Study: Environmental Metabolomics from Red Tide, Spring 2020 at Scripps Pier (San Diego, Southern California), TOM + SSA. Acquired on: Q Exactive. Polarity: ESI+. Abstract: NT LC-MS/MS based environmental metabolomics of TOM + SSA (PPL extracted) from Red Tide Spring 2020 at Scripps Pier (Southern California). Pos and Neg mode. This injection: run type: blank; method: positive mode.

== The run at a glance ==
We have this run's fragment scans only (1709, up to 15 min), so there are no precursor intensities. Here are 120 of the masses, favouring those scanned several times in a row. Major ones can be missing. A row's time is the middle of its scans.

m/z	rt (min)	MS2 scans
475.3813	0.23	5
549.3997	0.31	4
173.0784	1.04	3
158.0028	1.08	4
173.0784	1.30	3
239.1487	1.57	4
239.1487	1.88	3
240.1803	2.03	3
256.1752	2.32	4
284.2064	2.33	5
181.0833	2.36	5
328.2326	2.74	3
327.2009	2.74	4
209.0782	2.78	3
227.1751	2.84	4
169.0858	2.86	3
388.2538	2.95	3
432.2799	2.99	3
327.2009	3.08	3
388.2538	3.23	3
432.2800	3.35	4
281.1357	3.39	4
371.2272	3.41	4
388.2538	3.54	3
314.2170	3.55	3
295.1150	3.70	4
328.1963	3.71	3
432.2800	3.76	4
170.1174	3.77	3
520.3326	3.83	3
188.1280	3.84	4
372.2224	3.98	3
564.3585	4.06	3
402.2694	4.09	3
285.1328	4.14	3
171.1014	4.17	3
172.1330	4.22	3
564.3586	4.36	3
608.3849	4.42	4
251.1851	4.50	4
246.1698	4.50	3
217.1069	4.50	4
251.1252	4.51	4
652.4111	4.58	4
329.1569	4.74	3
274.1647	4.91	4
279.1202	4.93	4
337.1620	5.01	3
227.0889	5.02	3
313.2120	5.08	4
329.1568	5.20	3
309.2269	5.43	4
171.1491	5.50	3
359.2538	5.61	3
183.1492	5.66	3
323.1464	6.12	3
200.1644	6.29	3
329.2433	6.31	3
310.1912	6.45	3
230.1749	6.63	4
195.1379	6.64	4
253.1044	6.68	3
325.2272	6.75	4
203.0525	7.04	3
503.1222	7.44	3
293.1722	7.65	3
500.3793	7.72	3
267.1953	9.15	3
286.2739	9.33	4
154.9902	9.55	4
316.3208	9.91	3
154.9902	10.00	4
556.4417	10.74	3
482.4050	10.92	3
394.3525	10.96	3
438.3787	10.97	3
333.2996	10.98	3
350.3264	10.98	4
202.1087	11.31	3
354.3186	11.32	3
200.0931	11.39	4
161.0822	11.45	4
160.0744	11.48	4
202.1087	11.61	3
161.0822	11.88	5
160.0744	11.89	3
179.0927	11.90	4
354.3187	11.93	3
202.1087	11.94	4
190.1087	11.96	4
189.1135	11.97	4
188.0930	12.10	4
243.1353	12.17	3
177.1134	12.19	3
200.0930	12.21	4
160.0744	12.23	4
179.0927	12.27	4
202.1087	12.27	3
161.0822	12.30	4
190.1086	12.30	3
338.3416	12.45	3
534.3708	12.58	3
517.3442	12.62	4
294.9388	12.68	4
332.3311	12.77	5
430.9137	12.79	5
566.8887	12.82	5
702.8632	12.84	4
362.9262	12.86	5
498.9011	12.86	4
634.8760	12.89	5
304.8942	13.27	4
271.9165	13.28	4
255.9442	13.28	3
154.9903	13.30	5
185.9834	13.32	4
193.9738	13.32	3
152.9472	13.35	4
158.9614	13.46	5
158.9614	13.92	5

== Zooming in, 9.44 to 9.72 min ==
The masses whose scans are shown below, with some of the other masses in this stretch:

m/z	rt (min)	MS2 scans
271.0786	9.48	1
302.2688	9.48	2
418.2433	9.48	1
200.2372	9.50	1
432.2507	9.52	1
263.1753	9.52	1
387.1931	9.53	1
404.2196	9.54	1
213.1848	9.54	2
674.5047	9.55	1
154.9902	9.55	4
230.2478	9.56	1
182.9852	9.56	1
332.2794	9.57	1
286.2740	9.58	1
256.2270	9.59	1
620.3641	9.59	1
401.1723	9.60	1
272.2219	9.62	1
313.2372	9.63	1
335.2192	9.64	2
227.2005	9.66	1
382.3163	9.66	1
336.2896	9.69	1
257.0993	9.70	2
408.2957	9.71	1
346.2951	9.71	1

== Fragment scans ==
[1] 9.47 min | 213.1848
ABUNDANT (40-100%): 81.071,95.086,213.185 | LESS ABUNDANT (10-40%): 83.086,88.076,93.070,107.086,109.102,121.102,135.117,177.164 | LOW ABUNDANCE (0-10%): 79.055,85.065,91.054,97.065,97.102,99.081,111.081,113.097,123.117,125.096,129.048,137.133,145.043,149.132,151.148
C13H25O2+; most likely C13H24O2 as [M+H]+. No structure assigned. Estimated probability 0.89.
Peaks:
- 213.185: precursor
- 177.164: C13H21+ (2 H2O lost)
- 149.132: C11H17+
- 137.133: C10H17+ (C3H8O2 lost)
- 135.117: C10H15+
- 113.097: C7H13O+
- 109.102: C8H13+
- 107.086: C8H11+
- 99.081: C6H11O+
- 97.102: C7H13+
- 95.086: C7H11+
- 93.070: C7H9+
- 85.065: C5H9O+
- 83.086: C6H11+
- 81.071: C6H9+
- 79.055: C6H7+

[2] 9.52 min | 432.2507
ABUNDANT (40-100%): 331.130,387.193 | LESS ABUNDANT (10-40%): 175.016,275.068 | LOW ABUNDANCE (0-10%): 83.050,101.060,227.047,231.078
Best ion formula, uncertain: C21H39NO6P+. Another ion of the same compound would help confirm this.

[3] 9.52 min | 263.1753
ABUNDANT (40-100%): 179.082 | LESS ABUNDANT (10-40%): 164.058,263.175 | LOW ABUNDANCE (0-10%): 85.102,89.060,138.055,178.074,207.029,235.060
C15H23N2O2+; most likely C15H22N2O2 as [M+H]+. No structure assigned. Estimated probability 0.75.
Peaks:
- 263.175: precursor
- 179.082: C9H11N2O2+ (C6H12 lost)
- 164.058: C8H8N2O2+•

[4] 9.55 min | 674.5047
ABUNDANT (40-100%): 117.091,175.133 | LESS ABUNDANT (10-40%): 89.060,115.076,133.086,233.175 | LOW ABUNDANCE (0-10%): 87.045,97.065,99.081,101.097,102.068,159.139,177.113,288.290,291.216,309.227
Tentatively PPG (11), CC(O)COC(C)COC(C)COC(C)COC(C)COC(C)COC(C)COC(C)COC(C)COC(C)COC(C)CO (C33H68O12, [M+NH4]+). Estimated probability 0.69. Class: Organooxygen compounds.
Peaks:
- 288.290: C17H38NO2+
- 233.175: C12H25O4+
- 175.133: C9H19O3+
- 133.086: C6H13O3+
- 117.091: C6H13O2+
- 115.076: C6H11O2+
- 101.097: C6H13O+
- 99.081: C6H11O+
- 97.065: C6H9O+
- 89.060: C4H9O2+
- 87.045: C4H7O2+
Ranked candidates for C33H68O12 [M+NH4]+:
- 0.69 PPG (11), CC(O)COC(C)COC(C)COC(C)COC(C)COC(C)COC(C)COC(C)COC(C)COC(C)COC(C)CO
- 0.31 other

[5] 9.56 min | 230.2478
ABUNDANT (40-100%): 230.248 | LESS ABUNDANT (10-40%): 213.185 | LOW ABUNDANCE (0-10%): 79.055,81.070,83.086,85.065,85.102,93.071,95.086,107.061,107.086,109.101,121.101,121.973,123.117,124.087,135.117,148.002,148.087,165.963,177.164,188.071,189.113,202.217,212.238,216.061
Best ion formula, uncertain: C14H32NO+.

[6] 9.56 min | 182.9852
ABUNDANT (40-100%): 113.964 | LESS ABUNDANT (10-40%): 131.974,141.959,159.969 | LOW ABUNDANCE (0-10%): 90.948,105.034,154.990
Likely inorganic or metal-containing ion. Estimated probability 0.80.

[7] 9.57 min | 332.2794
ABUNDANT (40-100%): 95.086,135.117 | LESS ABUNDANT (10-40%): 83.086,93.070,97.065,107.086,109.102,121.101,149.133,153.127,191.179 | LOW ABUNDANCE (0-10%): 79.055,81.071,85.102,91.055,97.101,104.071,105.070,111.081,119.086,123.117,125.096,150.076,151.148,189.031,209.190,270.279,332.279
C18H38NO4+; most likely C18H34O4 as [M+NH4]+. No structure assigned. Estimated probability 0.89.
Peaks:
- 332.279: precursor
- 153.127: C10H17O+
- 150.076: C5H12NO4+
- 149.133: C11H17+
- 135.117: C10H15+
- 125.096: C8H13O+
- 123.117: C9H15+
- 121.101: C9H13+
- 119.086: C9H11+
- 109.102: C8H13+
- 107.086: C8H11+
- 97.065: C6H9O+
- 95.086: C7H11+
- 93.070: C7H9+
- 83.086: C6H11+
Ranked candidates for C18H34O4 [M+NH4]+:
- 0.29 CC(C)CC(C)(C#CC(C)(CC(C)C)OCCO)OCCO
- 0.71 other

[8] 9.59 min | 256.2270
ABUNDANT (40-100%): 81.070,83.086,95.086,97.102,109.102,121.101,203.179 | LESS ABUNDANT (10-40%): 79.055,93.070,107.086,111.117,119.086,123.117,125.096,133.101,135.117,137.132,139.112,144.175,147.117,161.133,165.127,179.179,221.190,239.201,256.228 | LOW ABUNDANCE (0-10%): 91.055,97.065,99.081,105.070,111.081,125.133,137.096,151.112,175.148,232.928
The ion is C15H30NO2+. Estimated probability 0.99.
Peaks:
- 256.228: precursor
- 239.201: C15H27O2+ (NH3 lost)
- 221.190: C15H25O+ (H2O + NH3 lost)
- 203.179: C15H23+ (2 H2O + NH3 lost)
- 179.179: C13H23+ (C2H7NO2 lost)
- 175.148: C13H19+
- 161.133: C12H17+
- 144.175: C9H22N+
- 139.112: C9H15O+
- 137.132: C10H17+
- 137.096: C9H13O+
- 135.117: C10H15+
- 133.101: C10H13+
- 125.133: C9H17+
- 125.096: C8H13O+
- 123.117: C9H15+
- 121.101: C9H13+
- 119.086: C9H11+
- 111.117: C8H15+
- 111.081: C7H11O+
- 109.102: C8H13+
- 107.086: C8H11+
- 105.070: C8H9+
- 99.081: C6H11O+
- 97.102: C7H13+
- 97.065: C6H9O+
- 95.086: C7H11+
- 93.070: C7H9+
- 91.055: C7H7+
- 83.086: C6H11+
- 81.070: C6H9+
- 79.055: C6H7+

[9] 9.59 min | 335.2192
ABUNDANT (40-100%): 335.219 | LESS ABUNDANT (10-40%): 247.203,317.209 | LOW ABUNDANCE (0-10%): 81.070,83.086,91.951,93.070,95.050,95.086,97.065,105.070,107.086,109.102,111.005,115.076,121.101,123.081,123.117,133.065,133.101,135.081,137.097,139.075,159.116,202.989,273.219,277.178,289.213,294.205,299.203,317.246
C18H32NaO4+; most likely C18H32O4 as [M+Na]+. No structure assigned. Estimated probability 0.95.
Peaks:
- 335.219: precursor
- 317.209: C18H30NaO3+ (H2O lost)
- 277.178: C15H26NaO3+ (C3H6O lost)
- 273.219: C17H30NaO+ (CH2O3 lost)
- 247.203: C15H28NaO+ (C3H4O3 lost)
- 123.081: C8H11O+
- 121.101: C9H13+
- 115.076: C6H11O2+
- 111.005: C3H4NaO3+
- 109.102: C8H13+
- 107.086: C8H11+
- 95.086: C7H11+
- 93.070: C7H9+

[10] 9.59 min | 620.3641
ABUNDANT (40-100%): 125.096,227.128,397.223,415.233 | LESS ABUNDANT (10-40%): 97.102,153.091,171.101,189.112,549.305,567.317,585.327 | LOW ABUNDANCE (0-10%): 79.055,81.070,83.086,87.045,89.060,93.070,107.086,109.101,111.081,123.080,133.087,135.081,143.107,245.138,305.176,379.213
Best ion formula, uncertain: C30H54NO12+.
Peaks:
- 567.317: C30H47O10+ (2 H2O + NH3 lost)
- 415.233: C21H35O8+
- 397.223: C21H33O7+
- 245.138: C12H21O5+
- 227.128: C12H19O4+
- 189.112: C9H17O4+
- 171.101: C9H15O3+
- 153.091: C9H13O2+
- 143.107: C8H15O2+
- 135.081: C9H11O+
- 125.096: C8H13O+
- 107.086: C8H11+
- 97.102: C7H13+
- 89.060: C4H9O2+
- 83.086: C6H11+

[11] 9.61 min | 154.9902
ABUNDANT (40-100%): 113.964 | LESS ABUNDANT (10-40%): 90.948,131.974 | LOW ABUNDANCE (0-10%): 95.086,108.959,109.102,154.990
Likely iron adduct ion: FeC4H7N2O+. Estimated probability 0.92.

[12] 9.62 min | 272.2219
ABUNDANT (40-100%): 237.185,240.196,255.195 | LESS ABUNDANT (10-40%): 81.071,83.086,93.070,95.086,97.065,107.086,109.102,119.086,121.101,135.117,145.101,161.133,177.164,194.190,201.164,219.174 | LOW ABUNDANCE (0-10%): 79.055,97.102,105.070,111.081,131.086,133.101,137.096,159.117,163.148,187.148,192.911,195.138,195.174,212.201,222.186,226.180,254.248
The ion is C15H30NO3+. Estimated probability 1.00.
Peaks:
- 255.195: C15H27O3+ (NH3 lost)
- 240.196: C14H26NO2+ (CH4O lost)
- 237.185: C15H25O2+ (H2O + NH3 lost)
- 226.180: C13H24NO2+ (C2H6O lost)
- 222.186: C14H24NO+
- 219.174: C15H23O+ (2 H2O + NH3 lost)
- 212.201: C13H26NO+ (C2H4O2 lost)
- 201.164: C15H21+
- 195.174: C13H23O+ (C2H7NO2 lost)
- 195.138: C12H19O2+
- 194.190: C13H24N+ (C2H6O3 lost)
- 187.148: C14H19+
- 177.164: C13H21+
- 163.148: C12H19+
- 161.133: C12H17+
- 159.117: C12H15+
- 145.101: C11H13+
- 137.096: C9H13O+
- 135.117: C10H15+
- 133.101: C10H13+
- 131.086: C10H11+
- 121.101: C9H13+
- 119.086: C9H11+
- 111.081: C7H11O+
- 109.102: C8H13+
- 107.086: C8H11+
- 105.070: C8H9+
- 97.102: C7H13+
- 97.065: C6H9O+
- 95.086: C7H11+
- 93.070: C7H9+
- 83.086: C6H11+
- 81.071: C6H9+
- 79.055: C6H7+

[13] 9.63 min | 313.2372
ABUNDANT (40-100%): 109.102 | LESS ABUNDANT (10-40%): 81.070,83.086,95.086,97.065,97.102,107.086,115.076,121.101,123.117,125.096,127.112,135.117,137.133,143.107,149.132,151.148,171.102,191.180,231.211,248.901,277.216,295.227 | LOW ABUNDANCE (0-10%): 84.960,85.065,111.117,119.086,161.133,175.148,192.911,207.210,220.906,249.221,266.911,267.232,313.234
Appears at about the same time as scan 9, and the two masses fit one molecule, C18H32O4, as [M+Na]+ there and [M+H]+ here. So this ion is probably C18H33O4+.
Peaks:
- 249.221: C17H29O+ (CH2O2 + H2O lost)
- 231.211: C17H27+
- 191.180: C14H23+
- 171.102: C9H15O3+
- 161.133: C12H17+
- 151.148: C11H19+
- 149.132: C11H17+
- 143.107: C8H15O2+
- 137.133: C10H17+
- 135.117: C10H15+
- 127.112: C8H15O+
- 125.096: C8H13O+
- 123.117: C9H15+
- 121.101: C9H13+
- 119.086: C9H11+
- 115.076: C6H11O2+
- 111.117: C8H15+
- 109.102: C8H13+
- 107.086: C8H11+
- 97.102: C7H13+
- 97.065: C6H9O+
- 95.086: C7H11+
- 85.065: C5H9O+
- 83.086: C6H11+
- 81.070: C6H9+

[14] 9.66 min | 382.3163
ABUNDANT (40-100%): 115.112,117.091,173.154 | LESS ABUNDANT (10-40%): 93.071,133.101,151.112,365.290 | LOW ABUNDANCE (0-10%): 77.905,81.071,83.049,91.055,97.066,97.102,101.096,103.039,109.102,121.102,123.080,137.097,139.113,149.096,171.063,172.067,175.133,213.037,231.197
C19H44NO6+; most likely C19H40O6 as [M+NH4]+. No structure assigned. Estimated probability 0.96. Class: Organooxygen compounds.
Peaks:
- 365.290: C19H41O6+ (NH3 lost)
- 175.133: C9H19O3+
- 173.154: C10H21O2+
- 151.112: C10H15O+
- 133.101: C10H13+
- 123.080: C8H11O+
- 117.091: C6H13O2+
- 115.112: C7H15O+
- 109.102: C8H13+
- 101.096: C6H13O+
- 97.102: C7H13+
- 97.066: C6H9O+
- 93.071: C7H9+

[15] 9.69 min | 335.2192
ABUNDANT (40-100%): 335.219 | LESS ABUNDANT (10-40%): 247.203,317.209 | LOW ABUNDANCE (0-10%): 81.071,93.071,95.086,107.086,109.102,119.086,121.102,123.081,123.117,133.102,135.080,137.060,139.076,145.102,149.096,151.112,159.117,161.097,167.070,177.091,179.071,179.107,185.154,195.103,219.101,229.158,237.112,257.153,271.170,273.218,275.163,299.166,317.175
Best ion formula, uncertain: C18H32NaO4+. Estimated probability 0.86.
Peaks:
- 335.219: precursor
- 317.209: C18H30NaO3+ (H2O lost)
- 275.163: C15H24NaO3+ (C3H8O lost)
- 247.203: C15H28NaO+ (C3H4O3 lost)
- 195.103: C11H15O3+
- 185.154: C11H21O2+
- 179.107: C11H15O2+
- 177.091: C11H13O2+
- 167.070: C9H11O3+
- 161.097: C11H13O+
- 159.117: C12H15+
- 151.112: C10H15O+
- 149.096: C10H13O+
- 145.102: C11H13+
- 139.076: C8H11O2+
- 137.060: C8H9O2+
- 135.080: C9H11O+
- 133.102: C10H13+
- 123.117: C9H15+
- 123.081: C8H11O+
- 121.102: C9H13+
- 119.086: C9H11+
- 109.102: C8H13+
- 107.086: C8H11+
- 95.086: C7H11+
- 93.071: C7H9+
- 81.071: C6H9+

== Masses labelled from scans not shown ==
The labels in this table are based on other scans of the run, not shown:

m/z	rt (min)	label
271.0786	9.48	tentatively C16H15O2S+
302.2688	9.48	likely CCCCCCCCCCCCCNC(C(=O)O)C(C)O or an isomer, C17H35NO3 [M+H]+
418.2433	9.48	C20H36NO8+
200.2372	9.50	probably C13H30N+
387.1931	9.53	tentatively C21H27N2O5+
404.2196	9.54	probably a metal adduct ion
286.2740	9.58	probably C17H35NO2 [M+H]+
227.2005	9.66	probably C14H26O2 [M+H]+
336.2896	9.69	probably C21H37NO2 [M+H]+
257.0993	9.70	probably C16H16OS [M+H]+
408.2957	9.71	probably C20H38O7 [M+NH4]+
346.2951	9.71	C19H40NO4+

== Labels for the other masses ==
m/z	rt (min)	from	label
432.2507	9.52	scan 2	tentatively C21H39NO6P+
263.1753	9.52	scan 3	probably C15H22N2O2 [M+H]+
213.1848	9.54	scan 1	probably C13H24O2 [M+H]+
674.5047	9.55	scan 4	tentatively PPG (11), C33H68O12 [M+NH4]+, usually a lab contaminant
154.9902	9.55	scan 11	probably an iron adduct ion
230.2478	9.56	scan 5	tentatively C14H32NO+
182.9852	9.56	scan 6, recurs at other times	probably an inorganic or metal-containing ion (perhaps background, or a peak's tail)
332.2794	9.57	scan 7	probably C18H34O4 [M+NH4]+
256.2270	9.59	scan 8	C15H30NO2+
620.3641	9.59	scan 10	tentatively C30H54NO12+
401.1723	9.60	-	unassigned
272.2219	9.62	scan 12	C15H30NO3+
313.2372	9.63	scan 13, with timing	probably [M+H]+ of the molecule that gives 335.2192 (C18H32O4)
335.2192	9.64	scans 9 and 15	probably C18H32O4 [M+Na]+
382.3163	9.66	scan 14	probably C19H40O6 [M+NH4]+

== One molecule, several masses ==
- At 9.64 min, 2 masses probably come from one molecule, C18H32O4: 335.2192 [M+Na]+ and 313.2372 [M+H]+.